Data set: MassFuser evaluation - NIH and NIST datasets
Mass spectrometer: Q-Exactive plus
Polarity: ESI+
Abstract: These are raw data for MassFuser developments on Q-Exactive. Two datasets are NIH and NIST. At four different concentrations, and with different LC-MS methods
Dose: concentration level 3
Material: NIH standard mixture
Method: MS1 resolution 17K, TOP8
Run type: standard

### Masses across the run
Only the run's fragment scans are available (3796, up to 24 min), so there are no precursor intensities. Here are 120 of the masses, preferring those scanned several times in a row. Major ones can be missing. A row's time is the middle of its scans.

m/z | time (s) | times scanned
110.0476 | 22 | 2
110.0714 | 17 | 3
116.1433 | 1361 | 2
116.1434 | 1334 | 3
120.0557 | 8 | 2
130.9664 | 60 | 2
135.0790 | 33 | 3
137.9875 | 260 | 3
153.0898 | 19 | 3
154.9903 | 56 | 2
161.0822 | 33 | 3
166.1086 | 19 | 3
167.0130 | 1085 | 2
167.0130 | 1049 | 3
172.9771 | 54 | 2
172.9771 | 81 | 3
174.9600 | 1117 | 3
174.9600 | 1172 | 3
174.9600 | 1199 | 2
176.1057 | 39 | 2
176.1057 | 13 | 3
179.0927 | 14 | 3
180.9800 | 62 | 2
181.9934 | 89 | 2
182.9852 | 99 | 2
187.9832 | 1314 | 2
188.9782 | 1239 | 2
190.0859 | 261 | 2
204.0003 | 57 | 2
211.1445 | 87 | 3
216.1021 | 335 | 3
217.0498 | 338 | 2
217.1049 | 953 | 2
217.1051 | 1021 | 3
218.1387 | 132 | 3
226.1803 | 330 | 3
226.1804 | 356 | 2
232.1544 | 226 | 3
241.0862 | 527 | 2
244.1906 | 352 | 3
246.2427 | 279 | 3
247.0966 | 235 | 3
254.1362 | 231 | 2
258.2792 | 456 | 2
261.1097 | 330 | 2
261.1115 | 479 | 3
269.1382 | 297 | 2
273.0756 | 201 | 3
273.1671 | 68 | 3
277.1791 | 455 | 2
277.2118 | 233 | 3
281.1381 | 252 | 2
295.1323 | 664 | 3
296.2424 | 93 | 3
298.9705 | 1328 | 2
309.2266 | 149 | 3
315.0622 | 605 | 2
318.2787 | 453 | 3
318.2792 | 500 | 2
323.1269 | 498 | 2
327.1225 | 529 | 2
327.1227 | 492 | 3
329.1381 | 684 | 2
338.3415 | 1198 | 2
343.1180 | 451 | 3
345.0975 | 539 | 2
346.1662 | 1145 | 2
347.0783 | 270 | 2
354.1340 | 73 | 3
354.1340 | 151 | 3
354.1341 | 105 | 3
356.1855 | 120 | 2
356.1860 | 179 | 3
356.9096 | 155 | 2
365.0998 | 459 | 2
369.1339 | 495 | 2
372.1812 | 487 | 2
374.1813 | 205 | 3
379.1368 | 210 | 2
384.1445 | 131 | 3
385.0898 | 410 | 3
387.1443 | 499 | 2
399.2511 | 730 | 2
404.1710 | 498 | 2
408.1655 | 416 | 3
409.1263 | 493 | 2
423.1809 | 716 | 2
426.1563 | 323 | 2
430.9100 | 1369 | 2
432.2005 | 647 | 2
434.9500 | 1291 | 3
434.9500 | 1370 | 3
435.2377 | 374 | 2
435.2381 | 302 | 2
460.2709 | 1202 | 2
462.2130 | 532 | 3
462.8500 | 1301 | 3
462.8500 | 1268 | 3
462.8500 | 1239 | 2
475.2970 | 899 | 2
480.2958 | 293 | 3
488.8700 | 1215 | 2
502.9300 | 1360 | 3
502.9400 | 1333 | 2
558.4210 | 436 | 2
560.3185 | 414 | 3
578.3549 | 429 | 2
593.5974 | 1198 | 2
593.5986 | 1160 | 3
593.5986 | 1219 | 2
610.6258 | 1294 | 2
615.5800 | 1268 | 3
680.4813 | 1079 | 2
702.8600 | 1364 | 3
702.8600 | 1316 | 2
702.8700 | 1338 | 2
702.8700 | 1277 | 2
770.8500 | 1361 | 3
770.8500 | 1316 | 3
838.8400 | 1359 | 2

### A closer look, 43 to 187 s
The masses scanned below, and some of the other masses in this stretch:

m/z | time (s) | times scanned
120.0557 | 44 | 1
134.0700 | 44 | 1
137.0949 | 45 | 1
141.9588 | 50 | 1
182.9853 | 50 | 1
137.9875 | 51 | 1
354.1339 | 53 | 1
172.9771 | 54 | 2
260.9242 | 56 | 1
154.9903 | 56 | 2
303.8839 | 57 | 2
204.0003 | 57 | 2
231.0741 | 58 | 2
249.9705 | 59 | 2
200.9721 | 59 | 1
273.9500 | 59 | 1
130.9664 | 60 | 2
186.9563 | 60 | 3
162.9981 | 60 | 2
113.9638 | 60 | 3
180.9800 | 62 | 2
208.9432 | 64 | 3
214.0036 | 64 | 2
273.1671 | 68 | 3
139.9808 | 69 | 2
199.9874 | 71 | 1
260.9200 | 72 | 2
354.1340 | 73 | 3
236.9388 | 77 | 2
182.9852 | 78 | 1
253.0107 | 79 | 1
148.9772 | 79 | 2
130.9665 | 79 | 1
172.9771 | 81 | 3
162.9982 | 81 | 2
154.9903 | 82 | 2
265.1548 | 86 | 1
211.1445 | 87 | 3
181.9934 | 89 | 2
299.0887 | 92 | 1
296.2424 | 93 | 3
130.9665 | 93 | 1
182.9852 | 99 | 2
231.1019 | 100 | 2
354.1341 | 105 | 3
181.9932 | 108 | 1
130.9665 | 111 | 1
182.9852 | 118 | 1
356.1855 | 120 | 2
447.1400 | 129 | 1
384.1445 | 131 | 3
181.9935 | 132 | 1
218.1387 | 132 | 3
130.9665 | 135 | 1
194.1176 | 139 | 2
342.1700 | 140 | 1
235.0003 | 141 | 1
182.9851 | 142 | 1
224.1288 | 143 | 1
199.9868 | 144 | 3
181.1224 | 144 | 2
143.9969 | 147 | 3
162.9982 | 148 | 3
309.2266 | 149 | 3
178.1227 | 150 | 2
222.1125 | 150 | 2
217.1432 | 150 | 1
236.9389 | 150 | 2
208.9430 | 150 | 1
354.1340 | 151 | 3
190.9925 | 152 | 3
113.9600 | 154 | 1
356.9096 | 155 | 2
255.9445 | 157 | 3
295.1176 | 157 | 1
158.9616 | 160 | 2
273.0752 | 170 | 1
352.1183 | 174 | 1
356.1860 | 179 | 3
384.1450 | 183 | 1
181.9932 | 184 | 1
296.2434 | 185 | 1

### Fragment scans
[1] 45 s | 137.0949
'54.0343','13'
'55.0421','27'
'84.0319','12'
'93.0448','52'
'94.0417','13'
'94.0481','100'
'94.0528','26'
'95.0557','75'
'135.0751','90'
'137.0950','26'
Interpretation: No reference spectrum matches. No formula scored well.

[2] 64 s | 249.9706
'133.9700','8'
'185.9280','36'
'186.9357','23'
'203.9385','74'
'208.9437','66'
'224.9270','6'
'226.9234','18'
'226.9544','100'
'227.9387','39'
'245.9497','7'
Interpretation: Reads as inorganic or metal-containing ion. (p = 0.80)

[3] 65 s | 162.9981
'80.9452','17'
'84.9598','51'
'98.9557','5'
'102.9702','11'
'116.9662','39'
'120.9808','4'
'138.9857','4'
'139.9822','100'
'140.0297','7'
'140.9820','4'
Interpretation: Reads as inorganic or metal-containing ion. This scan alone may not settle the call. (p = 0.78)

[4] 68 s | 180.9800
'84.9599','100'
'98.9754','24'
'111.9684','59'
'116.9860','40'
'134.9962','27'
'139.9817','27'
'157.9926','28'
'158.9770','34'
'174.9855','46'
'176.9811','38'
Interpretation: Reads as inorganic or metal-containing ion. This scan alone may not settle the call. (p = 0.78)

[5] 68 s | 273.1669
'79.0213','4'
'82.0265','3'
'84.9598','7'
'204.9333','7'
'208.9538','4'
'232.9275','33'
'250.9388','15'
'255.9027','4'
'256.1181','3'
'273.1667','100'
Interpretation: Reads as inorganic or metal-containing ion. This scan alone may not settle the call. (p = 0.78)

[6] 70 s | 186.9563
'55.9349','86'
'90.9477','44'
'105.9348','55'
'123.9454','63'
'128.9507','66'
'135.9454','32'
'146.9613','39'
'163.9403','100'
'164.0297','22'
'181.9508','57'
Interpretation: Reads as inorganic or metal-containing ion. (p = 0.80)

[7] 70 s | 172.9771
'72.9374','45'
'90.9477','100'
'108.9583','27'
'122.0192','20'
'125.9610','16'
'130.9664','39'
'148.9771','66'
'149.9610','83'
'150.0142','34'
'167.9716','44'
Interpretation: Reads as inorganic or metal-containing ion. (p = 0.80)

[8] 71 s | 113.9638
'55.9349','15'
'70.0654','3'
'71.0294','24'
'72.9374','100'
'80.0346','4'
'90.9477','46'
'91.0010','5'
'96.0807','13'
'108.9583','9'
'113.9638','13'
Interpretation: Reads as iron adduct ion (FeC2H4NO+). (p = 0.97)

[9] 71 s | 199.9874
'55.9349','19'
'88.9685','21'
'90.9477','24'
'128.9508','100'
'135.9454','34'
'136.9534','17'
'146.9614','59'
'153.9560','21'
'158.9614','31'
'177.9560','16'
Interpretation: Reads as inorganic or metal-containing ion. (p = 0.80)

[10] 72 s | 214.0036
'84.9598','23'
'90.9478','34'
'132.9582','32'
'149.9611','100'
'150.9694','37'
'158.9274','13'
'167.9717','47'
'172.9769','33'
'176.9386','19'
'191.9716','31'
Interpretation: Reads as inorganic or metal-containing ion. (p = 0.80)

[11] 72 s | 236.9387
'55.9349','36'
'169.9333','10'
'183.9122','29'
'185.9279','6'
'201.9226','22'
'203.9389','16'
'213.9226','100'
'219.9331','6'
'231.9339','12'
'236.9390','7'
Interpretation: Reads as inorganic or metal-containing ion. (p = 0.80)

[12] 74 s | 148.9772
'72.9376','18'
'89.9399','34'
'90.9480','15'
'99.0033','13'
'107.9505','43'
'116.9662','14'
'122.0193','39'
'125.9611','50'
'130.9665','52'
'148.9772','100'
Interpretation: Reads as inorganic or metal-containing ion. (p = 0.80)

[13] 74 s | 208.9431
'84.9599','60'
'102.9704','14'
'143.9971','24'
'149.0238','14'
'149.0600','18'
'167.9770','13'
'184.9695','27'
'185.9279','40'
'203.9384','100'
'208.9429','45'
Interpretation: Reads as inorganic or metal-containing ion. (p = 0.80)

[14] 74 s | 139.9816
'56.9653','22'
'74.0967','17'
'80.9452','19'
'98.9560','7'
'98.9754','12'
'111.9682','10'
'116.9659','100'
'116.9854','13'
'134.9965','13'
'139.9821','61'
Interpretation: Reads as inorganic or metal-containing ion. (p = 0.80)

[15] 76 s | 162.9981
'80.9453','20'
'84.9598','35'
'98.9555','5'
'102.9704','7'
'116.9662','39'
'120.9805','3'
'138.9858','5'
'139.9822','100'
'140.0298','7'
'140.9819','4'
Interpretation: Reads as inorganic or metal-containing ion. This scan alone may not settle the call. (p = 0.78)

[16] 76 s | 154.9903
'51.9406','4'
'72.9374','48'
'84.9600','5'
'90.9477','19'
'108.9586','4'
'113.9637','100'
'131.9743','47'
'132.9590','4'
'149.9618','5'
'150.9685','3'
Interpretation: Reads as inorganic or metal-containing ion. (p = 0.80)

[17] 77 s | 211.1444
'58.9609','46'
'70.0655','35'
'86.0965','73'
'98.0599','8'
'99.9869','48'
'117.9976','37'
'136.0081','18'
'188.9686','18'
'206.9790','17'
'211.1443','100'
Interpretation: C11H19N2O2+; most likely C11H18N2O2 as [M+H]+. No structure assigned.

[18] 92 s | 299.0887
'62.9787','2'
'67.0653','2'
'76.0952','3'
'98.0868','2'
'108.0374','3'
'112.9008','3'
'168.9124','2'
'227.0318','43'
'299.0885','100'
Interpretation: Best ion formula, uncertain: C15H16NaO5+. (p = 0.83).
Peak assignments:
m/z 227.0318 C11H8NaO4+ (loss of C4H8O)
m/z 299.0885 C15H16NaO5+ (precursor)

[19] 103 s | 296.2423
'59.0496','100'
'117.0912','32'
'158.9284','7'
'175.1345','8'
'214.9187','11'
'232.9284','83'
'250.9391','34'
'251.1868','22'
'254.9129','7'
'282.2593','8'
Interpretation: C14H34NO5+; most likely C14H30O5 as [M+NH4]+. No structure assigned.

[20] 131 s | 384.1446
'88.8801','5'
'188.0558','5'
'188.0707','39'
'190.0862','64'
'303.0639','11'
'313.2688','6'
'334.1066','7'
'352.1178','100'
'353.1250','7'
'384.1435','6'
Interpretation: [M+H]+ of C21H21NO6; best candidate, uncertain: Rhoeadine, COC1OC2c3cc4c(cc3CCN(C)C2c2ccc3c(c21)OCO3)OCO4. (p = 0.63).
Peak assignments:
m/z 188.0558 C7H10NO5+
m/z 188.0707 C11H10NO2+
m/z 190.0862 C11H12NO2+
m/z 303.0639 C19H11O4+
m/z 334.1066 C20H16NO4+
m/z 352.1178 C20H18NO5+ (loss of CH4O)
m/z 384.1435 C21H22NO6+ (precursor)
Candidates for C21H21NO6 [M+H]+, with the chance of each:
Rhoeadine, COC1OC2c3cc4c(cc3CCN(C)C2c2ccc3c(c21)OCO3)OCO4: 0.63
COC1OC(C2c3cc4c(cc3CCN2C)OCO4)c2ccc3c(c21)OCO3: 0.19
none of these: 0.18

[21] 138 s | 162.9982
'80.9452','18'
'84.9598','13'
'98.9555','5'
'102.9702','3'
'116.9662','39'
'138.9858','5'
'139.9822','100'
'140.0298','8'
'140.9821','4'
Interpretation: Reads as inorganic or metal-containing ion. (p = 0.80)

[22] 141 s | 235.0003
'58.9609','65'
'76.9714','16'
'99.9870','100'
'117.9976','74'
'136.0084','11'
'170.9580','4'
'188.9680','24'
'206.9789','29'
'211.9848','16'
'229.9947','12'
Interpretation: Reads as inorganic or metal-containing ion. (p = 0.80)

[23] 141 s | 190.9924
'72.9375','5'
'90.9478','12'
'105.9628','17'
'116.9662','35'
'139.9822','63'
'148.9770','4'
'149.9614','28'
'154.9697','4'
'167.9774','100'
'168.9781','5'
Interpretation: Reads as inorganic or metal-containing ion. (p = 0.80)

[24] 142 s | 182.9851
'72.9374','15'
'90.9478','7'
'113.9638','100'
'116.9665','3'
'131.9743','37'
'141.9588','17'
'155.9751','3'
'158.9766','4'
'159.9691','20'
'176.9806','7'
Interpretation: Reads as inorganic or metal-containing ion. (p = 0.80)

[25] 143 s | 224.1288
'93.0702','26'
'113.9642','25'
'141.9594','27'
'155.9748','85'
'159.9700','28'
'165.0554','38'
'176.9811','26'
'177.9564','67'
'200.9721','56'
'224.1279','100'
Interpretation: Best ion formula, uncertain: C12H18NO3+. This spectrum alone may not be enough to confirm it. Much of the strong signal is not assigned to this ion.

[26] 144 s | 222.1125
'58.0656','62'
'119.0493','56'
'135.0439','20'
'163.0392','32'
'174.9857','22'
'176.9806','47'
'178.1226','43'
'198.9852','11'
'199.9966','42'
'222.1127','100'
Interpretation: Best ion formula, uncertain: C12H16NO3+. (p = 0.77).
Peak assignments:
m/z 58.0656 C3H8N+
m/z 119.0493 C8H7O+
m/z 135.0439 C8H7O2+ (loss of C4H9NO)
m/z 163.0392 C9H7O3+ (loss of C3H9N)
m/z 178.1226 C11H16NO+ (loss of CO2)
m/z 222.1127 C12H16NO3+ (precursor)

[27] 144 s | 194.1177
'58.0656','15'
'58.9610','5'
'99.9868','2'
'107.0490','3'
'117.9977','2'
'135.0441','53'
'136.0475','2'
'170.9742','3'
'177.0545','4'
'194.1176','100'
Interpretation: C11H16NO2+; most likely C11H15NO2 as [M+H]+. No structure assigned. This scan alone may not settle the call. (p = 0.75).
Peak assignments:
m/z 58.0656 C3H8N+
m/z 107.0490 C7H7O+ (loss of C4H9NO)
m/z 135.0441 C8H7O2+ (loss of C3H9N)
m/z 194.1176 C11H16NO2+ (precursor)

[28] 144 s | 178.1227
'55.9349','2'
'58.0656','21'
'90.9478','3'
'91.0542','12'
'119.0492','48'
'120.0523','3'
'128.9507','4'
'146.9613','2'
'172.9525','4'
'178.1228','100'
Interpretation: The ion is C11H16NO+. This scan alone may not settle the call. (p = 0.98).
Peak assignments:
m/z 58.0656 C3H8N+
m/z 91.0542 C7H7+ (loss of C4H9NO)
m/z 119.0492 C8H7O+ (loss of C3H9N)
m/z 178.1228 C11H16NO+ (precursor)
Candidates for C11H16NO [M]+, with the chance of each:
(2-formylphenyl)methyl-trimethylazanium, C[N+](C)(C)Cc1ccccc1C=O: 0.21
trimethyl(phenacyl)azanium, C[N+](C)(C)CC(=O)c1ccccc1: 0.12
(3-formylphenyl)methyl-trimethylazanium, C[N+](C)(C)Cc1cccc(C=O)c1: 0.09
(4-formylphenyl)methyl-trimethylazanium, C[N+](C)(C)Cc1ccc(C=O)cc1: 0.05
none of these: 0.53

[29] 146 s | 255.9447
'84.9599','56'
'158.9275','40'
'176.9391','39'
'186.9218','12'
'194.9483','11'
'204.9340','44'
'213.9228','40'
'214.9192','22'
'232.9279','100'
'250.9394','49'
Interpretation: Reads as inorganic or metal-containing ion. (p = 0.80)

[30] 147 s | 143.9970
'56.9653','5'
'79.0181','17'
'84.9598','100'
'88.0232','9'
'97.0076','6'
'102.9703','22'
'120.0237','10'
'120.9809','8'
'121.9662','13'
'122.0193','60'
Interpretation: Reads as inorganic or metal-containing ion. This scan alone may not settle the call. (p = 0.78)

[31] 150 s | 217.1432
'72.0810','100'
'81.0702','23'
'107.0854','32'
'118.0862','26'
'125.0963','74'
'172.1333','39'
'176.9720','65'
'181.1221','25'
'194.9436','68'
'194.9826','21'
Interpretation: C11H21O4+; most likely C11H20O4 as [M+H]+. No structure assigned. Much of the strong signal is not assigned to this ion.

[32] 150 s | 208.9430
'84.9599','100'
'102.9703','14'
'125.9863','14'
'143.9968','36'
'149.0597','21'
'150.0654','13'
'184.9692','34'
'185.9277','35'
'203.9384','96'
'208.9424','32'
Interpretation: Reads as inorganic or metal-containing ion. (p = 0.80)

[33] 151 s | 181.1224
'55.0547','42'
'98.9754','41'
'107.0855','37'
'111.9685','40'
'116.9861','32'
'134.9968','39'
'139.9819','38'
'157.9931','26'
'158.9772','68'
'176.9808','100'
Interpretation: The ion is C11H17O2+. This scan alone may not settle the call. Much of the strong signal is not assigned to this ion.

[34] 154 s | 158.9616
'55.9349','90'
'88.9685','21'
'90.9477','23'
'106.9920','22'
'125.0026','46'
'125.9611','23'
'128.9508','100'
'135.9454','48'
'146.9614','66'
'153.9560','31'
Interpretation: Reads as salt cluster ion. (p = 0.80)

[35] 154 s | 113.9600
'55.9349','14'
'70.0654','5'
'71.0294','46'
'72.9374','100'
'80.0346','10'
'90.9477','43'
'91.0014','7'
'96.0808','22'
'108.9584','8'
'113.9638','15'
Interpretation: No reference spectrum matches. No formula scored well.

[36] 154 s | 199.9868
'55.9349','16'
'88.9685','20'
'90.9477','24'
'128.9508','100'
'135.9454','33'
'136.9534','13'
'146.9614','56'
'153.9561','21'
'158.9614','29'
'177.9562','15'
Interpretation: Reads as inorganic or metal-containing ion. (p = 0.80)

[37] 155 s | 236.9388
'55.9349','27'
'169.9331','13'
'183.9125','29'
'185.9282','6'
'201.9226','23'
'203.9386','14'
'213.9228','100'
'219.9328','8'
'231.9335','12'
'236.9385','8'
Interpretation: Reads as inorganic or metal-containing ion. (p = 0.80)

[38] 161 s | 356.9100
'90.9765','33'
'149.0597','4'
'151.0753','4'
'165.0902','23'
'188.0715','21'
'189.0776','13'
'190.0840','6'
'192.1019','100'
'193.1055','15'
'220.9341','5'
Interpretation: Reads as inorganic or metal-containing ion. This scan alone may not settle the call. (p = 0.78)

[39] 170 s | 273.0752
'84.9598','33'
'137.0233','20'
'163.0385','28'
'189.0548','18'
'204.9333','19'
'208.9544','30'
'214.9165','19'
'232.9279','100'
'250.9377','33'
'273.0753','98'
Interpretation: The ion is C15H13O5+. This scan alone may not settle the call.

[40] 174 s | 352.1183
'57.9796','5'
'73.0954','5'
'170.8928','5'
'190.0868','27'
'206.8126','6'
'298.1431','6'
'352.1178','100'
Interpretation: Best ion formula, uncertain: C20H18NO5+.

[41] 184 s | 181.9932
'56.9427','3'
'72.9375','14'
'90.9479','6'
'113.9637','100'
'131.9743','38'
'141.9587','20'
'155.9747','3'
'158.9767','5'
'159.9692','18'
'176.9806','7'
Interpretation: Reads as inorganic or metal-containing ion. (p = 0.80)

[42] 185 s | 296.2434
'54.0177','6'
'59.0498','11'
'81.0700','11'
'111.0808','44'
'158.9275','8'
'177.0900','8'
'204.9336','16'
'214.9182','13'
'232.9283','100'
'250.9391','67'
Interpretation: Reads as inorganic or metal-containing ion. (p = 0.80)

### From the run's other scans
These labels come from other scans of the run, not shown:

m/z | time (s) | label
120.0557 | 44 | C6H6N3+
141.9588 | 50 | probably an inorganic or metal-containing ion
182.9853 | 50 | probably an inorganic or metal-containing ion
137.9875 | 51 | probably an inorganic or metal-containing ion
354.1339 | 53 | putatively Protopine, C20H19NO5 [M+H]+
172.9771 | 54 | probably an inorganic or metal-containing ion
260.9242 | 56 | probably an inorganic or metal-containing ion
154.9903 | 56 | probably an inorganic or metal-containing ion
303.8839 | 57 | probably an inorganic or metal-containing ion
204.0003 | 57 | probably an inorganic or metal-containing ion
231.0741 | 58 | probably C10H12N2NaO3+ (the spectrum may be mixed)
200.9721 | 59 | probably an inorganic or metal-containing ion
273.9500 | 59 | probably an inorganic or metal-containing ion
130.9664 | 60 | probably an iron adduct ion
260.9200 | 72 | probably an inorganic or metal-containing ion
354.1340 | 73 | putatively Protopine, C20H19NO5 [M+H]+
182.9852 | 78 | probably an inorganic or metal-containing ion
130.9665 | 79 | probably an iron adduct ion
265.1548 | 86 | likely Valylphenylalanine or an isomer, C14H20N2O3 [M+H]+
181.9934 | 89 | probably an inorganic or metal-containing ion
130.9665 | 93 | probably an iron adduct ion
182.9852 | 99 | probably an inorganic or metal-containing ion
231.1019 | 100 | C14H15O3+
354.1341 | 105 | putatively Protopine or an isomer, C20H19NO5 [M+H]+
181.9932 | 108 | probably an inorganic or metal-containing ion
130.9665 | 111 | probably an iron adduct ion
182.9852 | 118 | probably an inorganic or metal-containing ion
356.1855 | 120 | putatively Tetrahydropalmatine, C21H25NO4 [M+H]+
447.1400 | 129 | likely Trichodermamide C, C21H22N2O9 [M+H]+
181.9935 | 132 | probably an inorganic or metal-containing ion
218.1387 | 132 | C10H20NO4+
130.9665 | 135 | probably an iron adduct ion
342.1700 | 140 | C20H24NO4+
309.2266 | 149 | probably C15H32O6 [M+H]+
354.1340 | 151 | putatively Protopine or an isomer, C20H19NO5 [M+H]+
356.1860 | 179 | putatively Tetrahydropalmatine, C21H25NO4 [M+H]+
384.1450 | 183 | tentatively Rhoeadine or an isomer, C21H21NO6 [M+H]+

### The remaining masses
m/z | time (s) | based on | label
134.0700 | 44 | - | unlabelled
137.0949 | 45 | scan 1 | unlabelled
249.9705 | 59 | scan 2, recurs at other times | probably an inorganic or metal-containing ion (perhaps background, or a peak's tail)
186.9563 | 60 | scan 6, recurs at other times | probably an inorganic or metal-containing ion (perhaps background, or a peak's tail)
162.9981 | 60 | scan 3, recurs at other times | probably an inorganic or metal-containing ion (perhaps background, or a peak's tail)
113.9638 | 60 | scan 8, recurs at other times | probably an iron adduct ion (perhaps background, or a peak's tail)
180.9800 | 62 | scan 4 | probably an inorganic or metal-containing ion
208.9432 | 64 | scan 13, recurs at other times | probably an inorganic or metal-containing ion (perhaps background, or a peak's tail)
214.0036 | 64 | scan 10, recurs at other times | probably an inorganic or metal-containing ion (perhaps background, or a peak's tail)
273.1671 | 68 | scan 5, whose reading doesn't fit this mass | unlabelled
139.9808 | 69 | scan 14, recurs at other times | probably an inorganic or metal-containing ion (perhaps background, or a peak's tail)
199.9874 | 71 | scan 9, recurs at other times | probably an inorganic or metal-containing ion (perhaps background, or a peak's tail)
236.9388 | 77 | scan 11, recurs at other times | probably an inorganic or metal-containing ion (perhaps background, or a peak's tail)
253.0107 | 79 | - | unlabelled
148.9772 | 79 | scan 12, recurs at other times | probably an inorganic or metal-containing ion (perhaps background, or a peak's tail)
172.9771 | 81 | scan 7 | probably an inorganic or metal-containing ion
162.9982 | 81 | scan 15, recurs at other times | probably an inorganic or metal-containing ion (perhaps background, or a peak's tail)
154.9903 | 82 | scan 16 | probably an inorganic or metal-containing ion
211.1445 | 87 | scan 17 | probably C11H18N2O2 [M+H]+
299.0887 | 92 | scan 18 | tentatively C15H16NaO5+
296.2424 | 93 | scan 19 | probably C14H30O5 [M+NH4]+
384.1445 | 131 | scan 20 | tentatively Rhoeadine, C21H21NO6 [M+H]+
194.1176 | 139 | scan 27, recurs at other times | probably C11H15NO2 [M+H]+ (perhaps background, or a peak's tail)
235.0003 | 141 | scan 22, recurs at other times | probably an inorganic or metal-containing ion (perhaps background, or a peak's tail)
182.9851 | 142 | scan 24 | probably an inorganic or metal-containing ion
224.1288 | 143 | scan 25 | tentatively C12H18NO3+ (the spectrum may be mixed)
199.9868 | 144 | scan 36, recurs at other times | probably an inorganic or metal-containing ion (perhaps background, or a peak's tail)
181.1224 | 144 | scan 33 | probably C11H17O2+ (the spectrum may be mixed)
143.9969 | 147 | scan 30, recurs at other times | probably an inorganic or metal-containing ion (perhaps background, or a peak's tail)
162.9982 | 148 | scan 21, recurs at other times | probably an inorganic or metal-containing ion (perhaps background, or a peak's tail)
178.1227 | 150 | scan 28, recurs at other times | probably C11H16NO+ (perhaps background, or a peak's tail)
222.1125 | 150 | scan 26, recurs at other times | tentatively C12H16NO3+ (perhaps background, or a peak's tail)
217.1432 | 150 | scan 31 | probably C11H20O4 [M+H]+ (the spectrum may be mixed)
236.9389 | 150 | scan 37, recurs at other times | probably an inorganic or metal-containing ion (perhaps background, or a peak's tail)
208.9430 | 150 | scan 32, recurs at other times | probably an inorganic or metal-containing ion (perhaps background, or a peak's tail)
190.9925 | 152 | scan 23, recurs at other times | probably an inorganic or metal-containing ion (perhaps background, or a peak's tail)
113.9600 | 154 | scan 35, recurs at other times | unlabelled (perhaps background, or a peak's tail)
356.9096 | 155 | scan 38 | probably an inorganic or metal-containing ion
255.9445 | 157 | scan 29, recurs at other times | probably an inorganic or metal-containing ion (perhaps background, or a peak's tail)
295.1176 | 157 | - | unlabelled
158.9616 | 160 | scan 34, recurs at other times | probably a salt cluster ion (perhaps background, or a peak's tail)
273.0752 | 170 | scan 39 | probably C15H13O5+
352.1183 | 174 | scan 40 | tentatively C20H18NO5+
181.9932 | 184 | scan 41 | probably an inorganic or metal-containing ion
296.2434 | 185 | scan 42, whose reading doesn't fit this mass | unlabelled